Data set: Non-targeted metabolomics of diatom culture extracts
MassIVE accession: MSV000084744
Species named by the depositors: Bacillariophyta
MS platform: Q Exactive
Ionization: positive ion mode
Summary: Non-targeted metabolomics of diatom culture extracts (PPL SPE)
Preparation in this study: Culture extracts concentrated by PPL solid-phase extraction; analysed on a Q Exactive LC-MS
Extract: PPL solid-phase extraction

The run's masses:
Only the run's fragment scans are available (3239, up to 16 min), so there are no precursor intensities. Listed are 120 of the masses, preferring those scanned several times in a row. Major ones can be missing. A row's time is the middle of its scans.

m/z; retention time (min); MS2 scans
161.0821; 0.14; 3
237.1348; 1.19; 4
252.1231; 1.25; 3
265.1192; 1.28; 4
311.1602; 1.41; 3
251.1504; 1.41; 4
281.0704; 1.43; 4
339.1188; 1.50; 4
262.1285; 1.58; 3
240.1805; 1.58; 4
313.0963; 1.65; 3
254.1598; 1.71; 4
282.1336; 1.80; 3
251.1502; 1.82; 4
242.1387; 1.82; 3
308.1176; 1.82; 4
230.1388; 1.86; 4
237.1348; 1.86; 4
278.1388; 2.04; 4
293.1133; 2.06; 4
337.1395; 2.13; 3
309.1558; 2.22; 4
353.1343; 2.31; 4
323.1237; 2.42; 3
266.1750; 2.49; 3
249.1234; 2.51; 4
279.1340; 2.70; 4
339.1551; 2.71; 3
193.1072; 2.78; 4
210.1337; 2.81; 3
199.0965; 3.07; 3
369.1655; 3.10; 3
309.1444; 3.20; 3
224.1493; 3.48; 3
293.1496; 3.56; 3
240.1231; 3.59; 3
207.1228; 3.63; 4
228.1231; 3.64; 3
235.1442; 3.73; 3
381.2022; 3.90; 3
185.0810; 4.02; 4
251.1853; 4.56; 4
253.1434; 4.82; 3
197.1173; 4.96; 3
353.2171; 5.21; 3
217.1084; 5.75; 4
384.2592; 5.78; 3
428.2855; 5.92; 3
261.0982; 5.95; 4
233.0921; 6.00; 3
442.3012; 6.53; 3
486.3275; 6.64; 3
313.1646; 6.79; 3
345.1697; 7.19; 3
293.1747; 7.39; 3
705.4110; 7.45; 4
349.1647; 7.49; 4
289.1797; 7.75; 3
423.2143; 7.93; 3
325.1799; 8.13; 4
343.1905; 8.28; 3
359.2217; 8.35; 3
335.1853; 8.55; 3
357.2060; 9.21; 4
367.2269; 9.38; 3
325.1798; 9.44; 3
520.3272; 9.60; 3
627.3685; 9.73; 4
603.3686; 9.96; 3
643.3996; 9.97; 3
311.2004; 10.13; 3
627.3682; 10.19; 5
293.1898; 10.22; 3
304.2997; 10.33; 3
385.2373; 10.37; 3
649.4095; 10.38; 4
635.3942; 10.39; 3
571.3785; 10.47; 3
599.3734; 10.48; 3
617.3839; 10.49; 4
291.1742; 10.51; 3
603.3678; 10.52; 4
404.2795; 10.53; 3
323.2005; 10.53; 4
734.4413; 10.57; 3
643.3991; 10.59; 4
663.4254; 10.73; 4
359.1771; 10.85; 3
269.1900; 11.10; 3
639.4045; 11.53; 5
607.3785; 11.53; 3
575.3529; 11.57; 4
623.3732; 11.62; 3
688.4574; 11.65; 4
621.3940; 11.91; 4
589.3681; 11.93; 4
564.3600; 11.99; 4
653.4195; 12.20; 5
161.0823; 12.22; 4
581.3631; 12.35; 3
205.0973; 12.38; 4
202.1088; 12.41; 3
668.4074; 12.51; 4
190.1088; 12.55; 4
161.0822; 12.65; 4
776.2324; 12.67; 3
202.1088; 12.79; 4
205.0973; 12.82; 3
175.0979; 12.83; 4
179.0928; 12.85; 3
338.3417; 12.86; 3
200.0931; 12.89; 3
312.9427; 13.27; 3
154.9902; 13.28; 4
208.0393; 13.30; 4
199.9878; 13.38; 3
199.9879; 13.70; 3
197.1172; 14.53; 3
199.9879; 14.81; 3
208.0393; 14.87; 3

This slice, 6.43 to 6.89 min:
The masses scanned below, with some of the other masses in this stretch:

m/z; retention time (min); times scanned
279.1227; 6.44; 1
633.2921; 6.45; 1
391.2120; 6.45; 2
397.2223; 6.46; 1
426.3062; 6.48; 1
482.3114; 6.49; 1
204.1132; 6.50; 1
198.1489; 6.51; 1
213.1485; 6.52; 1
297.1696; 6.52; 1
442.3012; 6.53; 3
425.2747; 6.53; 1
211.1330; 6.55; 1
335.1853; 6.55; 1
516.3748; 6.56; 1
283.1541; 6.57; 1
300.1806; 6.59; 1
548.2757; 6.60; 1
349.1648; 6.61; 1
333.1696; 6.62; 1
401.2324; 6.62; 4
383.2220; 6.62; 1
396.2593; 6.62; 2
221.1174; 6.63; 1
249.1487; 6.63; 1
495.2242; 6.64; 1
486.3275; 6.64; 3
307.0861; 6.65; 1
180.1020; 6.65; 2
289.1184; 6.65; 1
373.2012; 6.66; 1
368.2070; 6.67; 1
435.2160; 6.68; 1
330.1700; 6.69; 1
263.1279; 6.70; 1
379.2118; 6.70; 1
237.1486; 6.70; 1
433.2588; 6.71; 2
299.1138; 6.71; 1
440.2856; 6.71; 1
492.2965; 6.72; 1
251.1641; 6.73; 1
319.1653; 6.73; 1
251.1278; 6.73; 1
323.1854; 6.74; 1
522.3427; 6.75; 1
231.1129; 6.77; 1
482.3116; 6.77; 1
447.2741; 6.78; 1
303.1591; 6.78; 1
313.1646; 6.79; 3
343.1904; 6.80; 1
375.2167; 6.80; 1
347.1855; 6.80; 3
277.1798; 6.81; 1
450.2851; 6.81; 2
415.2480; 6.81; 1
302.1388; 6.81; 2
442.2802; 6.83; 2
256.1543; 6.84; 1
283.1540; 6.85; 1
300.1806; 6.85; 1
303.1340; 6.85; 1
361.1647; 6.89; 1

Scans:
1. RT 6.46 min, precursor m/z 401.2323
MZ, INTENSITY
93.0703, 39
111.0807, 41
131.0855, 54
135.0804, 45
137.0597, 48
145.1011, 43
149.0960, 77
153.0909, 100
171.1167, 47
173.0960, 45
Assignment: Composition C24H33O5+; not identified further. (p = 1.00).
Annotated peaks:
- 173.0960 = C12H13O+
- 171.1167 = C13H15+
- 153.0909 = C9H13O2+
- 137.0597 = C8H9O2+
- 131.0855 = C10H11+
- 111.0807 = C7H11O+
- 93.0703 = C7H9+

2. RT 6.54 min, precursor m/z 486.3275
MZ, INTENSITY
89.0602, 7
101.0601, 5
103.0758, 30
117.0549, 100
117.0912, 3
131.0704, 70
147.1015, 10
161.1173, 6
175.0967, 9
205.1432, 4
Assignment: Likely formula C22H44O10 ([M+NH4]+, ion C22H48NO10+). (p = 0.98). Likely class: Carboxylic acids and derivatives.
Possible structures for C22H44O10 [M+NH4]+ (probability):
- COCCOCCOCCOCCOCCOCCOCCOCCC(=O)OC(C)(C)C 16%
- CCCCOCCOCCOCCOCCOCCOCCOCCOCCC(=O)OC 11%
- CCOC(=O)CCOCCOCCOCCOCCOCCOCCOCCOC(C)C 5%
- something else 68%
Annotated peaks:
- 175.0967 = C8H15O4+
- 161.1173 = C8H17O3+
- 147.1015 = C7H15O3+
- 131.0704 = C6H11O3+
- 117.0549 = C5H9O3+
- 103.0758 = C5H11O2+
- 101.0601 = C5H9O2+
- 89.0602 = C4H9O2+

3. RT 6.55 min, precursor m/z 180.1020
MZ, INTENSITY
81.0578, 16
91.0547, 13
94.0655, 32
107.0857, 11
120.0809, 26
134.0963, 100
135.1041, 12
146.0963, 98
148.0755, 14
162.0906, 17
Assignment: Likely formula C10H13NO2 ([M+H]+, ion C10H14NO2+). (p = 0.97).
Annotated peaks:
- 162.0906 = C10H12NO+ loss of H2O
- 148.0755 = C9H10NO+ loss of CH4O
- 135.1041 = C9H13N+•
- 134.0963 = C9H12N+ loss of CH2O2
- 120.0809 = C8H10N+ loss of C2H4O2
- 107.0857 = C8H11+ loss of C2H3NO2
- 94.0655 = C6H8N+ loss of C4H6O2
- 91.0547 = C7H7+ loss of C3H7NO2

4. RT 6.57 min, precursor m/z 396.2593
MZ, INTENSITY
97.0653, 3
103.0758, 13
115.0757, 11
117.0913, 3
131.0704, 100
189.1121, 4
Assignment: Ion formula probably C18H38NO8+. (p = 0.65).
Annotated peaks:
- 189.1121 = C9H17O4+
- 131.0704 = C6H11O3+
- 115.0757 = C6H11O2+
- 103.0758 = C5H11O2+

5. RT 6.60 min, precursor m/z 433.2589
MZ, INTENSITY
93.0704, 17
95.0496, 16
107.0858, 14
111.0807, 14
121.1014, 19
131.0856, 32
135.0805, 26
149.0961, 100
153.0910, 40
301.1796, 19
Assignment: Composition C25H37O6+; not identified further. (p = 1.00).
Annotated peaks:
- 301.1796 = C19H25O3+ loss of C6H12O3
- 153.0910 = C9H13O2+
- 131.0856 = C10H11+
- 111.0807 = C7H11O+
- 107.0858 = C8H11+
- 95.0496 = C6H7O+
- 93.0704 = C7H9+

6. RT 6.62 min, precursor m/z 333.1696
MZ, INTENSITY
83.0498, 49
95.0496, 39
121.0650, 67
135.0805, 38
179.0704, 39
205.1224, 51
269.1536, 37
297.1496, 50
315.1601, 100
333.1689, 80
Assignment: Composition C19H25O5+; not identified further. (p = 1.00).
Annotated peaks:
- 333.1689 = precursor
- 315.1601 = C19H23O4+ loss of H2O
- 297.1496 = C19H21O3+ loss of 2 H2O
- 269.1536 = C18H21O2+ loss of CH2O2 + H2O
- 205.1224 = C13H17O2+ loss of C6H8O3
- 179.0704 = C10H11O3+ loss of C9H14O2
- 121.0650 = C8H9O+
- 95.0496 = C6H7O+
- 83.0498 = C5H7O+

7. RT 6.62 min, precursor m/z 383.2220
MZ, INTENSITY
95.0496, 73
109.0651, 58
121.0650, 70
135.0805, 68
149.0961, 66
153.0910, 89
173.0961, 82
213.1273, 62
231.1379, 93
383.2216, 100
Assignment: Composition C24H31O4+; not identified further. (p = 1.00).
Annotated peaks:
- 383.2216 = precursor
- 231.1379 = C15H19O2+ loss of C9H12O2
- 213.1273 = C15H17O+ loss of C9H14O3
- 173.0961 = C12H13O+
- 153.0910 = C9H13O2+
- 121.0650 = C8H9O+
- 109.0651 = C7H9O+
- 95.0496 = C6H7O+

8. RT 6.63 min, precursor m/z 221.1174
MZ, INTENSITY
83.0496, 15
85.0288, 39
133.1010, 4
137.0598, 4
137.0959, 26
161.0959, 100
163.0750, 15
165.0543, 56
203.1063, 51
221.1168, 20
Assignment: Composition C13H17O3+; not identified further. (p = 1.00).
Annotated peaks:
- 221.1168 = precursor
- 203.1063 = C13H15O2+ loss of H2O
- 165.0543 = C9H9O3+ loss of C4H8
- 163.0750 = C10H11O2+ loss of C3H6O
- 161.0959 = C11H13O+ loss of C2H4O2
- 137.0959 = C9H13O+ loss of C4H4O2
- 137.0598 = C8H9O2+ loss of C5H8O
- 85.0288 = C4H5O2+ loss of C9H12O
- 83.0496 = C5H7O+ loss of C8H10O2

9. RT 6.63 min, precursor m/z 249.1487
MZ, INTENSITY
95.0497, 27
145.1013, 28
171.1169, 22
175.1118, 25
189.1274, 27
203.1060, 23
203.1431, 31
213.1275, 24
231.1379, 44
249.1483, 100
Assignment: Composition C15H21O3+; not identified further. (p = 1.00). Likely class: Prenol lipids.
Annotated peaks:
- 249.1483 = precursor
- 231.1379 = C15H19O2+ loss of H2O
- 213.1275 = C15H17O+ loss of 2 H2O
- 203.1431 = C14H19O+ loss of CH2O2
- 203.1060 = C13H15O2+ loss of C2H6O
- 189.1274 = C13H17O+ loss of C2H4O2
- 175.1118 = C12H15O+ loss of C3H6O2
- 171.1169 = C13H15+ loss of C2H6O3
- 95.0497 = C6H7O+ loss of C9H14O2

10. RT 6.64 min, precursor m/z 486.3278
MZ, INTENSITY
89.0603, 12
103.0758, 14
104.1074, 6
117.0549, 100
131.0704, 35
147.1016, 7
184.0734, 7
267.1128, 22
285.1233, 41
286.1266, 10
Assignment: Likely formula C22H44O10 ([M+NH4]+, ion C22H48NO10+). (p = 0.94). Likely class: Carboxylic acids and derivatives.
Possible structures for C22H44O10 [M+NH4]+ (probability):
- COCCOCCOCCOCCOCCOCCOCCOCCC(=O)OC(C)(C)C 16%
- CCCCOCCOCCOCCOCCOCCOCCOCCOCCC(=O)OC 11%
- CCOC(=O)CCOCCOCCOCCOCCOCCOCCOCCOC(C)C 5%
- something else 68%
Annotated peaks:
- 147.1016 = C7H15O3+
- 131.0704 = C6H11O3+
- 117.0549 = C5H9O3+
- 103.0758 = C5H11O2+
- 89.0603 = C4H9O2+

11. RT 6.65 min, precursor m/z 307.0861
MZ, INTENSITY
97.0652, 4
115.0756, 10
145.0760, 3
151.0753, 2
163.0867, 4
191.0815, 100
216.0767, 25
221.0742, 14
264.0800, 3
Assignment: Likely formula C13H14N4O3S ([M+H]+, ion C13H15N4O3S+). (p = 0.82).
Annotated peaks:
- 221.0742 = C11H13N2OS+ loss of C2H2N2O2
- 216.0767 = C11H10N3O2+ loss of C2H5NOS
- 191.0815 = C10H11N2O2+ loss of C3H4N2OS
- 115.0756 = C6H11O2+ loss of C7H4N4OS

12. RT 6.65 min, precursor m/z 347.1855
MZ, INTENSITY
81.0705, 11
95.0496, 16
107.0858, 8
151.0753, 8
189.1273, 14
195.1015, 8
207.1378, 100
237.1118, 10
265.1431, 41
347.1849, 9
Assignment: Composition C20H27O5+; not identified further. (p = 1.00).
Annotated peaks:
- 347.1849 = precursor
- 265.1431 = C15H21O4+ loss of C5H6O
- 237.1118 = C13H17O4+ loss of C7H10O
- 207.1378 = C13H19O2+ loss of C7H8O3
- 195.1015 = C11H15O3+ loss of C9H12O2
- 189.1273 = C13H17O+ loss of C7H10O4
- 151.0753 = C9H11O2+ loss of C11H16O3
- 107.0858 = C8H11+
- 95.0496 = C6H7O+
- 81.0705 = C6H9+

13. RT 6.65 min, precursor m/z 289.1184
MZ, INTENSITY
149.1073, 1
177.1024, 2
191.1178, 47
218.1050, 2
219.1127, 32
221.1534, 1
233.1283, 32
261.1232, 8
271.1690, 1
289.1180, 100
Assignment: Ion formula probably C15H17N2O4+. (p = 0.80).
Annotated peaks:
- 289.1180 = precursor
- 261.1232 = C14H17N2O3+ loss of CO
- 233.1283 = C13H17N2O2+ loss of C2O2
- 219.1127 = C12H15N2O2+ loss of C3H2O2
- 191.1178 = C11H15N2O+ loss of C4H2O3
- 177.1024 = C10H13N2O+ loss of C5H4O3

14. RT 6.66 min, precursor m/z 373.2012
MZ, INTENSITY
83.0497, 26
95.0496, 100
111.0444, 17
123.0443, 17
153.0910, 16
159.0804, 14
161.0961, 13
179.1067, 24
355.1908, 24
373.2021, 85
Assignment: Composition C22H29O5+; not identified further. (p = 1.00).
Annotated peaks:
- 373.2021 = precursor
- 355.1908 = C22H27O4+ loss of H2O
- 179.1067 = C11H15O2+ loss of C11H14O3
- 161.0961 = C11H13O+
- 159.0804 = C11H11O+
- 153.0910 = C9H13O2+
- 123.0443 = C7H7O2+
- 111.0444 = C6H7O2+
- 95.0496 = C6H7O+
- 83.0497 = C5H7O+

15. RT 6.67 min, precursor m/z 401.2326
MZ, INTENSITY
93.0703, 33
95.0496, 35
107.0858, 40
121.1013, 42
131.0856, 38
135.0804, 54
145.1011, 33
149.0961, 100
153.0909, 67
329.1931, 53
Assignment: Likely formula C24H32O5 ([M+H]+, ion C24H33O5+). (p = 0.92).
Annotated peaks:
- 153.0909 = C9H13O2+
- 131.0856 = C10H11+
- 107.0858 = C8H11+
- 95.0496 = C6H7O+
- 93.0703 = C7H9+

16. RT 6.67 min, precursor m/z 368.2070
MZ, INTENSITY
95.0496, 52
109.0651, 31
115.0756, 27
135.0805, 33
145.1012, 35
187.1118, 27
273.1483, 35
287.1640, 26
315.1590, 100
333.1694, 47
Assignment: Composition C19H30NO6+; not identified further. (p = 1.00).
Annotated peaks:
- 333.1694 = C19H25O5+ loss of H2O + NH3
- 315.1590 = C19H23O4+ loss of 2 H2O + NH3
- 287.1640 = C18H23O3+
- 273.1483 = C17H21O3+
- 187.1118 = C13H15O+ loss of C6H15NO5
- 115.0756 = C6H11O2+
- 109.0651 = C7H9O+
- 95.0496 = C6H7O+

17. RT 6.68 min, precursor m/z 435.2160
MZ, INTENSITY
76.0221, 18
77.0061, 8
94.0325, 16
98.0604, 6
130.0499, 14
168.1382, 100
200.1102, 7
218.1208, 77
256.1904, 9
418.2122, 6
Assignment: By mass alone: 168.1382 C10H18NO+, 130.0499 C5H8NO3+, 98.0604 C5H8NO+. Candidate ion formulas, none certain: C19H35N2O7S+, score 0.42. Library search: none.

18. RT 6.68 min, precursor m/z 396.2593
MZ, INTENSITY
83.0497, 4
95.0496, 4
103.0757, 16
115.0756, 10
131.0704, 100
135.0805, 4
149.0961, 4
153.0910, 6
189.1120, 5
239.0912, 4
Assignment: Ion formula probably C18H38NO8+. (p = 0.65).
Annotated peaks:
- 189.1120 = C9H17O4+
- 153.0910 = C9H13O2+
- 131.0704 = C6H11O3+
- 115.0756 = C6H11O2+
- 103.0757 = C5H11O2+

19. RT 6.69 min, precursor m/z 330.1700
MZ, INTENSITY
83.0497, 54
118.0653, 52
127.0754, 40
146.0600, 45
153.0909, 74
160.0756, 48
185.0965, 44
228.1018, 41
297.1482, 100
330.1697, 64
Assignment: Likely formula C19H23NO4 ([M+H]+, ion C19H24NO4+). (p = 0.85).
Annotated peaks:
- 330.1697 = precursor
- 228.1018 = C14H14NO2+ loss of C5H10O2
- 185.0965 = C13H13O+ loss of C6H11NO3
- 160.0756 = C10H10NO+ loss of C9H14O3
- 153.0909 = C9H13O2+ loss of C10H11NO2
- 146.0600 = C9H8NO+ loss of C10H16O3
- 127.0754 = C7H11O2+
- 118.0653 = C8H8N+
- 83.0497 = C5H7O+

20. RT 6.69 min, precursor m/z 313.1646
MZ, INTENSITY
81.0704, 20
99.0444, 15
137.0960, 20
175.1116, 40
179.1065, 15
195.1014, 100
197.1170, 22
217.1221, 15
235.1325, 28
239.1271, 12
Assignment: Composition C16H25O6+; not identified further. (p = 1.00).
Annotated peaks:
- 239.1271 = C13H19O4+ loss of C3H6O2
- 235.1325 = C14H19O3+ loss of C2H6O3
- 217.1221 = C14H17O2+
- 197.1170 = C11H17O3+ loss of C5H8O3
- 195.1014 = C11H15O3+ loss of C5H10O3
- 179.1065 = C11H15O2+ loss of C5H10O4
- 175.1116 = C12H15O+ loss of C4H10O5
- 137.0960 = C9H13O+ loss of C7H12O5
- 99.0444 = C5H7O2+
- 81.0704 = C6H9+

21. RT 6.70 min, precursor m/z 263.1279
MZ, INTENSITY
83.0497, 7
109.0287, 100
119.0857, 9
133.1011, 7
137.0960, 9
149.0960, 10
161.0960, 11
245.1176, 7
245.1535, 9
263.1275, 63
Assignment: Composition C15H19O4+; not identified further. (p = 1.00).
Annotated peaks:
- 263.1275 = precursor
- 245.1176 = C15H17O3+ loss of H2O
- 161.0960 = C11H13O+ loss of C4H6O3
- 137.0960 = C9H13O+ loss of C6H6O3
- 119.0857 = C9H11+ loss of C6H8O4
- 109.0287 = C6H5O2+ loss of C9H14O2
- 83.0497 = C5H7O+ loss of C10H12O3

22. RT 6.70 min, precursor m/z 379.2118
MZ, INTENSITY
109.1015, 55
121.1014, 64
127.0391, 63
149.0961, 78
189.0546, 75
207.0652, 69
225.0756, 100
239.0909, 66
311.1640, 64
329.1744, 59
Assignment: Ion formula probably C21H31O6+. (p = 0.84).
Annotated peaks:
- 329.1744 = C20H25O4+
- 311.1640 = C20H23O3+
- 239.0909 = C12H15O5+ loss of C9H16O
- 225.0756 = C11H13O5+ loss of C10H18O
- 207.0652 = C11H11O4+ loss of C10H20O2
- 189.0546 = C11H9O3+ loss of C10H22O3
- 127.0391 = C6H7O3+
- 109.1015 = C8H13+

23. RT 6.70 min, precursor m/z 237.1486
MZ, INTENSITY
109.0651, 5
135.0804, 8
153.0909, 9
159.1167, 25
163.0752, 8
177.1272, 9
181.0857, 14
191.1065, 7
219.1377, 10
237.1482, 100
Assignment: Likely formula C14H20O3 ([M+H]+, ion C14H21O3+). (p = 0.90).
Annotated peaks:
- 237.1482 = precursor
- 219.1377 = C14H19O2+ loss of H2O
- 191.1065 = C12H15O2+ loss of C2H6O
- 181.0857 = C10H13O3+ loss of C4H8
- 177.1272 = C12H17O+ loss of C2H4O2
- 163.0752 = C10H11O2+ loss of C4H10O
- 159.1167 = C12H15+ loss of C2H6O3
- 153.0909 = C9H13O2+ loss of C5H8O
- 109.0651 = C7H9O+ loss of C7H12O2

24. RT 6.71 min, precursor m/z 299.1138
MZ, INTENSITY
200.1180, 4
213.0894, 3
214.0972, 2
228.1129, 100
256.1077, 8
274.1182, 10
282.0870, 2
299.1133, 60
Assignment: Likely formula C15H14N4O3 ([M+H]+, ion C15H15N4O3+). (p = 0.80).
Annotated peaks:
- 299.1133 = precursor
- 256.1077 = C14H14N3O2+ loss of HNCO
- 228.1129 = C13H14N3O+ loss of C2HNO2

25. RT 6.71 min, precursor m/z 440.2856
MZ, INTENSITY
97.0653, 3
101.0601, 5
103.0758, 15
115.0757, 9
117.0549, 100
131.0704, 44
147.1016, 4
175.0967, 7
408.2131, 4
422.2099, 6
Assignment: Likely formula C20H38O9 ([M+NH4]+, ion C20H42NO9+). (p = 0.88).
Annotated peaks:
- 175.0967 = C8H15O4+
- 131.0704 = C6H11O3+
- 117.0549 = C5H9O3+
- 115.0757 = C6H11O2+
- 103.0758 = C5H11O2+
- 101.0601 = C5H9O2+

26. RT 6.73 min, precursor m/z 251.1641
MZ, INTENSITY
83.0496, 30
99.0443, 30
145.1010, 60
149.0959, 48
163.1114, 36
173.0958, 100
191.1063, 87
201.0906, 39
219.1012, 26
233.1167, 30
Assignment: Likely formula C15H22O3 ([M+H]+, ion C15H23O3+). (p = 0.81).
Annotated peaks:
- 191.1063 = C12H15O2+ loss of C3H8O
- 173.0958 = C12H13O+
- 163.1114 = C11H15O+ loss of C4H8O2
- 99.0443 = C5H7O2+ loss of C10H16O
- 83.0496 = C5H7O+ loss of C10H16O2

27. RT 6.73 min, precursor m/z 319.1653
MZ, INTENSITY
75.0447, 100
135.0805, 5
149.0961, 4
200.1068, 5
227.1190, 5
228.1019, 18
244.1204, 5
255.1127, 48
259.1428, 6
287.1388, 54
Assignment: Likely formula C17H22N2O4 ([M+H]+, ion C17H23N2O4+). (p = 0.86).
Annotated peaks:
- 287.1388 = C16H19N2O3+ loss of CH4O
- 255.1127 = C15H15N2O2+
- 228.1019 = C14H14NO2+ loss of C3H9NO2
- 200.1068 = C13H14NO+ loss of C4H9NO3
- 75.0447 = C3H7O2+

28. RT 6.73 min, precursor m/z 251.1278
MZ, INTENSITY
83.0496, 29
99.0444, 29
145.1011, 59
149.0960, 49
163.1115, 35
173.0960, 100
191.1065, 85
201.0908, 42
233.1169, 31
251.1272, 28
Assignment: Likely formula C14H18O4 ([M+H]+, ion C14H19O4+). (p = 0.80).
Annotated peaks:
- 251.1272 = precursor
- 233.1169 = C14H17O3+ loss of H2O
- 201.0908 = C13H13O2+
- 191.1065 = C12H15O2+ loss of C2H4O2
- 173.0960 = C12H13O+ loss of C2H6O3
- 163.1115 = C11H15O+ loss of C3H4O3
- 99.0444 = C5H7O2+ loss of C9H12O2
- 83.0496 = C5H7O+ loss of C9H12O3

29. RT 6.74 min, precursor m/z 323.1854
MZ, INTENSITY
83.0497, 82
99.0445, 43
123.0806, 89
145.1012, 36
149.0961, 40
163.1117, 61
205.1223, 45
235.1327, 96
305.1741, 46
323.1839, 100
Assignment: Composition C18H27O5+; not identified further. (p = 0.96).
Annotated peaks:
- 323.1839 = precursor
- 305.1741 = C18H25O4+ loss of H2O
- 235.1327 = C14H19O3+ loss of C4H8O2
- 205.1223 = C13H17O2+ loss of C5H10O3
- 163.1117 = C11H15O+ loss of C7H12O4
- 99.0445 = C5H7O2+
- 83.0497 = C5H7O+

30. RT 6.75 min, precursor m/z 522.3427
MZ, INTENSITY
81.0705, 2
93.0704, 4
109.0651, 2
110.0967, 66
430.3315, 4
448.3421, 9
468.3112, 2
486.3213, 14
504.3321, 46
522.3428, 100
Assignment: Composition C29H48NO7+; not identified further. (p = 1.00).
Annotated peaks:
- 522.3428 = precursor
- 504.3321 = C29H46NO6+ loss of H2O
- 486.3213 = C29H44NO5+ loss of 2 H2O
- 448.3421 = C27H46NO4+ loss of C2H2O3
- 430.3315 = C27H44NO3+ loss of C2H4O4
- 110.0967 = C7H12N+
- 93.0704 = C7H9+

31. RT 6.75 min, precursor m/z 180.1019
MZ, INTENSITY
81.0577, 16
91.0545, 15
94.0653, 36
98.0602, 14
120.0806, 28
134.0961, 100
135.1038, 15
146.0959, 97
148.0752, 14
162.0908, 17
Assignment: Likely formula C10H13NO2 ([M+H]+, ion C10H14NO2+). (p = 0.97).
Annotated peaks:
- 162.0908 = C10H12NO+ loss of H2O
- 148.0752 = C9H10NO+ loss of CH4O
- 135.1038 = C9H13N+•
- 134.0961 = C9H12N+ loss of CH2O2
- 120.0806 = C8H10N+ loss of C2H4O2
- 98.0602 = C5H8NO+ loss of C5H6O
- 94.0653 = C6H8N+ loss of C4H6O2
- 91.0545 = C7H7+ loss of C3H7NO2

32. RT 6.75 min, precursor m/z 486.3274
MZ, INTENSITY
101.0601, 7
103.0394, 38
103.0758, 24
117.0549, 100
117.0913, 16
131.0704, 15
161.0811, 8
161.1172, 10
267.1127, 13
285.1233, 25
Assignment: Likely formula C22H44O10 ([M+NH4]+, ion C22H48NO10+). (p = 0.94). Likely class: Carboxylic acids and derivatives.
Annotated peaks:
- 161.1172 = C8H17O3+
- 161.0811 = C7H13O4+
- 131.0704 = C6H11O3+
- 117.0913 = C6H13O2+
- 117.0549 = C5H9O3+
- 103.0758 = C5H11O2+
- 103.0394 = C4H7O3+
- 101.0601 = C5H9O2+

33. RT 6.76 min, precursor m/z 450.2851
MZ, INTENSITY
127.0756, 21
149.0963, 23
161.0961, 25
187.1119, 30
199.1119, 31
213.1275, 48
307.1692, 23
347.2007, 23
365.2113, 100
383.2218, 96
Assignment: Likely formula C25H36O6 ([M+NH4]+, ion C25H40NO6+). (p = 0.99).
Annotated peaks:
- 383.2218 = C24H31O4+
- 365.2113 = C24H29O3+
- 347.2007 = C24H27O2+
- 213.1275 = C15H17O+
- 199.1119 = C14H15O+
- 187.1119 = C13H15O+
- 161.0961 = C11H13O+
- 127.0756 = C7H11O2+

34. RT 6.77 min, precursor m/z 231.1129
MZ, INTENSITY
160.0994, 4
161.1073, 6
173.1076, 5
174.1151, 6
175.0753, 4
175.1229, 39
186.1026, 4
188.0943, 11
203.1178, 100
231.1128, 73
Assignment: Likely formula C13H14N2O2 ([M+H]+, ion C13H15N2O2+). (p = 0.86).
Annotated peaks:
- 231.1128 = precursor
- 203.1178 = C12H15N2O+ loss of CO
- 188.0943 = C11H12N2O+•
- 175.1229 = C11H15N2+ loss of C2O2
- 173.1076 = C11H13N2+ loss of C2H2O2
- 161.1073 = C10H13N2+ loss of C3H2O2

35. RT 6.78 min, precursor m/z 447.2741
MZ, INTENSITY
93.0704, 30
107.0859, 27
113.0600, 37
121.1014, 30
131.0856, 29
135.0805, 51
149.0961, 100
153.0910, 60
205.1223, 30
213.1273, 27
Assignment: Composition C26H39O6+; not identified further. (p = 1.00).
Annotated peaks:
- 213.1273 = C15H17O+
- 205.1223 = C13H17O2+
- 153.0910 = C9H13O2+
- 131.0856 = C10H11+
- 113.0600 = C6H9O2+
- 107.0859 = C8H11+
- 93.0704 = C7H9+

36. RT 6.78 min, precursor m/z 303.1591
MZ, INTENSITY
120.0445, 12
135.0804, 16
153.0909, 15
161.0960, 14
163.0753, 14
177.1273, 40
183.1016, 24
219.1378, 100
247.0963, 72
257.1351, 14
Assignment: Likely formula C18H22O4 ([M+H]+, ion C18H23O4+). (p = 0.85).
Annotated peaks:
- 247.0963 = C14H15O4+ loss of C4H8
- 219.1378 = C14H19O2+ loss of C4H4O2
- 183.1016 = C10H15O3+ loss of C8H8O
- 177.1273 = C12H17O+ loss of C6H6O3
- 163.0753 = C10H11O2+ loss of C8H12O2
- 161.0960 = C11H13O+ loss of C7H10O3
- 153.0909 = C9H13O2+ loss of C9H10O2

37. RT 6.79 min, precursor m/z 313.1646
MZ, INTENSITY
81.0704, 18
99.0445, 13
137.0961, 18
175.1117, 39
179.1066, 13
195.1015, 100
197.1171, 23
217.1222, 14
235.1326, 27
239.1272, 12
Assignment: Likely formula C16H24O6 ([M+H]+, ion C16H25O6+). (p = 0.92).
Annotated peaks:
- 239.1272 = C13H19O4+ loss of C3H6O2
- 235.1326 = C14H19O3+ loss of C2H6O3
- 217.1222 = C14H17O2+
- 197.1171 = C11H17O3+ loss of C5H8O3
- 195.1015 = C11H15O3+ loss of C5H10O3
- 179.1066 = C11H15O2+ loss of C5H10O4
- 175.1117 = C12H15O+ loss of C4H10O5
- 137.0961 = C9H13O+ loss of C7H12O5
- 99.0445 = C5H7O2+
- 81.0704 = C6H9+

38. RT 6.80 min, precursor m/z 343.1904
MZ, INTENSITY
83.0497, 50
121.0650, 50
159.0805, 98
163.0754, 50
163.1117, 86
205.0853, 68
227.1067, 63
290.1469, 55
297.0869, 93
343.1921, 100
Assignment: Composition C21H27O4+; not identified further. (p = 1.00).
Annotated peaks:
- 343.1921 = precursor
- 227.1067 = C15H15O2+ loss of C6H12O2
- 205.0853 = C12H13O3+ loss of C9H14O
- 163.1117 = C11H15O+ loss of C10H12O3
- 163.0754 = C10H11O2+ loss of C11H16O2
- 159.0805 = C11H11O+ loss of C10H16O3
- 121.0650 = C8H9O+
- 83.0497 = C5H7O+

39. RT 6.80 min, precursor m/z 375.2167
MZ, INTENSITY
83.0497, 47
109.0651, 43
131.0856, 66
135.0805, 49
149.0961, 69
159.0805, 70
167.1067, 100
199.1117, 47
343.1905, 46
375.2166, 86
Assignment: Likely formula C22H30O5 ([M+H]+, ion C22H31O5+). (p = 0.80).
Annotated peaks:
- 375.2166 = precursor
- 343.1905 = C21H27O4+ loss of CH4O
- 199.1117 = C14H15O+ loss of C8H16O4
- 167.1067 = C10H15O2+
- 159.0805 = C11H11O+
- 131.0856 = C10H11+
- 109.0651 = C7H9O+
- 83.0497 = C5H7O+

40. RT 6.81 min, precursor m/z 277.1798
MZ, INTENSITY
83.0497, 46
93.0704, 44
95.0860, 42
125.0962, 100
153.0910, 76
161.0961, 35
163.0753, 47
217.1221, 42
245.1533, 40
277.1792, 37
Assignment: Composition C17H25O3+; not identified further. (p = 1.00).
Annotated peaks:
- 277.1792 = precursor
- 245.1533 = C16H21O2+ loss of CH4O
- 217.1221 = C14H17O2+ loss of C3H8O
- 163.0753 = C10H11O2+ loss of C7H14O
- 161.0961 = C11H13O+ loss of C6H12O2
- 153.0910 = C9H13O2+ loss of C8H12O
- 125.0962 = C8H13O+ loss of C9H12O2
- 95.0860 = C7H11+ loss of C10H14O3
- 93.0704 = C7H9+ loss of C10H16O3
- 83.0497 = C5H7O+ loss of C12H18O2

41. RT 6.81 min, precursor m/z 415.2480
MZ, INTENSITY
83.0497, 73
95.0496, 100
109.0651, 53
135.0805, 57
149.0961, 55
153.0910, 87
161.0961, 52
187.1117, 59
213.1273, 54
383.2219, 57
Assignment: Composition C25H35O5+; not identified further. (p = 1.00).
Annotated peaks:
- 383.2219 = C24H31O4+ loss of CH4O
- 213.1273 = C15H17O+
- 187.1117 = C13H15O+
- 161.0961 = C11H13O+
- 153.0910 = C9H13O2+
- 109.0651 = C7H9O+
- 95.0496 = C6H7O+
- 83.0497 = C5H7O+

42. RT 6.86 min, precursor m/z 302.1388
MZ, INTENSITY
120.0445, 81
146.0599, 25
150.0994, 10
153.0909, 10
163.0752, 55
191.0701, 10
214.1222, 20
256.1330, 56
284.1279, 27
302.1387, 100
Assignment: Likely formula C17H19NO4 ([M+H]+, ion C17H20NO4+). (p = 0.85).
Annotated peaks:
- 302.1387 = precursor
- 284.1279 = C17H18NO3+ loss of H2O
- 256.1330 = C16H18NO2+ loss of CH2O2
- 214.1222 = C14H16NO+ loss of C3H4O3
- 191.0701 = C11H11O3+ loss of C6H9NO
- 163.0752 = C10H11O2+ loss of C7H9NO2
- 153.0909 = C9H13O2+ loss of C8H7NO2
- 146.0599 = C9H8NO+ loss of C8H12O3
- 120.0445 = C7H6NO+ loss of C10H14O3

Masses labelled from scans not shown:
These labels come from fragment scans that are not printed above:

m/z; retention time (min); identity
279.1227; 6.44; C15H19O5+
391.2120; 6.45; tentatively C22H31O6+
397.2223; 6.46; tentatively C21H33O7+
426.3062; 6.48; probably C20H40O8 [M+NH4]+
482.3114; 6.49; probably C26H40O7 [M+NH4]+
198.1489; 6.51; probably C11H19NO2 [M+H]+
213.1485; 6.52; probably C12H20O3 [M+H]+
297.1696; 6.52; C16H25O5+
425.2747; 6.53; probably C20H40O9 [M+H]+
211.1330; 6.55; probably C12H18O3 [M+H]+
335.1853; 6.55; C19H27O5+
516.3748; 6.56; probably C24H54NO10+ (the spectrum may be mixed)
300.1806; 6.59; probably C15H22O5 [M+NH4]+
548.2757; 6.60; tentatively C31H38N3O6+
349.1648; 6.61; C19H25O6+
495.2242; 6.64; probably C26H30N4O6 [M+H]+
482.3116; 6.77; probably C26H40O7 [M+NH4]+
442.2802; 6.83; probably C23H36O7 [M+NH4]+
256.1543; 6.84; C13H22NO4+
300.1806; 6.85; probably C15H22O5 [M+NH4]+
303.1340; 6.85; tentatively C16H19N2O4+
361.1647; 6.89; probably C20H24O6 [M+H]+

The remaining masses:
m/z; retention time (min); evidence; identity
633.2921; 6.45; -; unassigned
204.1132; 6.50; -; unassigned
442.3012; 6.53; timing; probably [M+NH4]+ of the molecule that gives 425.2747 (C20H40O9)
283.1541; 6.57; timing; probably [M+H]+ of the molecule that gives 300.1806 (C15H22O5)
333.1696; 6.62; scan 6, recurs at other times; C19H25O5+ (perhaps background, or a peak's tail)
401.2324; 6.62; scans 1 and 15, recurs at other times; probably C24H32O5 [M+H]+ (perhaps background, or a peak's tail)
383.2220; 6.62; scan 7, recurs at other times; C24H31O4+ (perhaps background, or a peak's tail)
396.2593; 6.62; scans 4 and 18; tentatively C18H38NO8+
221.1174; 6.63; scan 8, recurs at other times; C13H17O3+ (perhaps background, or a peak's tail)
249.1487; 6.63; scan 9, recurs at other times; C15H21O3+ (perhaps background, or a peak's tail)
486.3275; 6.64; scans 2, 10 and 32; probably C22H44O10 [M+NH4]+
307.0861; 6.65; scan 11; probably C13H14N4O3S [M+H]+
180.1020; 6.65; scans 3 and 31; probably C10H13NO2 [M+H]+
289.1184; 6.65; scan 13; tentatively C15H17N2O4+
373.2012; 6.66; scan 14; C22H29O5+
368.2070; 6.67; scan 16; C19H30NO6+
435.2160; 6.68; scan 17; unassigned
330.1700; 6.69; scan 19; probably C19H23NO4 [M+H]+
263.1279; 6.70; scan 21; C15H19O4+
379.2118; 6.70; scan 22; tentatively C21H31O6+
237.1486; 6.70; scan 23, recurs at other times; probably C14H20O3 [M+H]+ (perhaps background, or a peak's tail)
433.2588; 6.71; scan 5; C25H37O6+
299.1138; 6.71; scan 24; probably C15H14N4O3 [M+H]+
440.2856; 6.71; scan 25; probably C20H38O9 [M+NH4]+
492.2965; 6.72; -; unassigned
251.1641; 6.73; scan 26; probably C15H22O3 [M+H]+
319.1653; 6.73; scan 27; probably C17H22N2O4 [M+H]+
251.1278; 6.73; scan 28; probably C14H18O4 [M+H]+
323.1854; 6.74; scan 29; C18H27O5+
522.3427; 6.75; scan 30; C29H48NO7+
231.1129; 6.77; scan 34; probably C13H14N2O2 [M+H]+
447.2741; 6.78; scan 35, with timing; probably [M+H-H2O]+ of the molecule that gives 482.3116 (C26H40O7)
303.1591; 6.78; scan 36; probably C18H22O4 [M+H]+
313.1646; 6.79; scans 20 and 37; probably C16H24O6 [M+H]+
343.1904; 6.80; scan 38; C21H27O4+
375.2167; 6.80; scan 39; probably C22H30O5 [M+H]+
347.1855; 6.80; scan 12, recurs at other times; C20H27O5+ (perhaps background, or a peak's tail)
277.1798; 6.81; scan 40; C17H25O3+
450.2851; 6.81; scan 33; probably C25H36O6 [M+NH4]+
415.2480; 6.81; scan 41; C25H35O5+
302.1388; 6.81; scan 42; probably C17H19NO4 [M+H]+
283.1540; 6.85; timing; probably [M+H]+ of the molecule that gives 300.1806 (C15H22O5)

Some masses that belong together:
- At 6.53 min, 2 masses probably come from one molecule, C20H40O9: 425.2747 [M+H]+ and 442.3012 [M+NH4]+.
- At 6.59 min, 2 masses probably come from one molecule, C15H22O5: 300.1806 [M+NH4]+ and 283.1541 [M+H]+.
- At 6.77 min, 2 masses probably come from one molecule, C26H40O7: 482.3116 [M+NH4]+ and 447.2741 [M+H-H2O]+.
- At 6.85 min, 2 masses probably come from one molecule, C15H22O5: 300.1806 [M+NH4]+ and 283.1540 [M+H]+.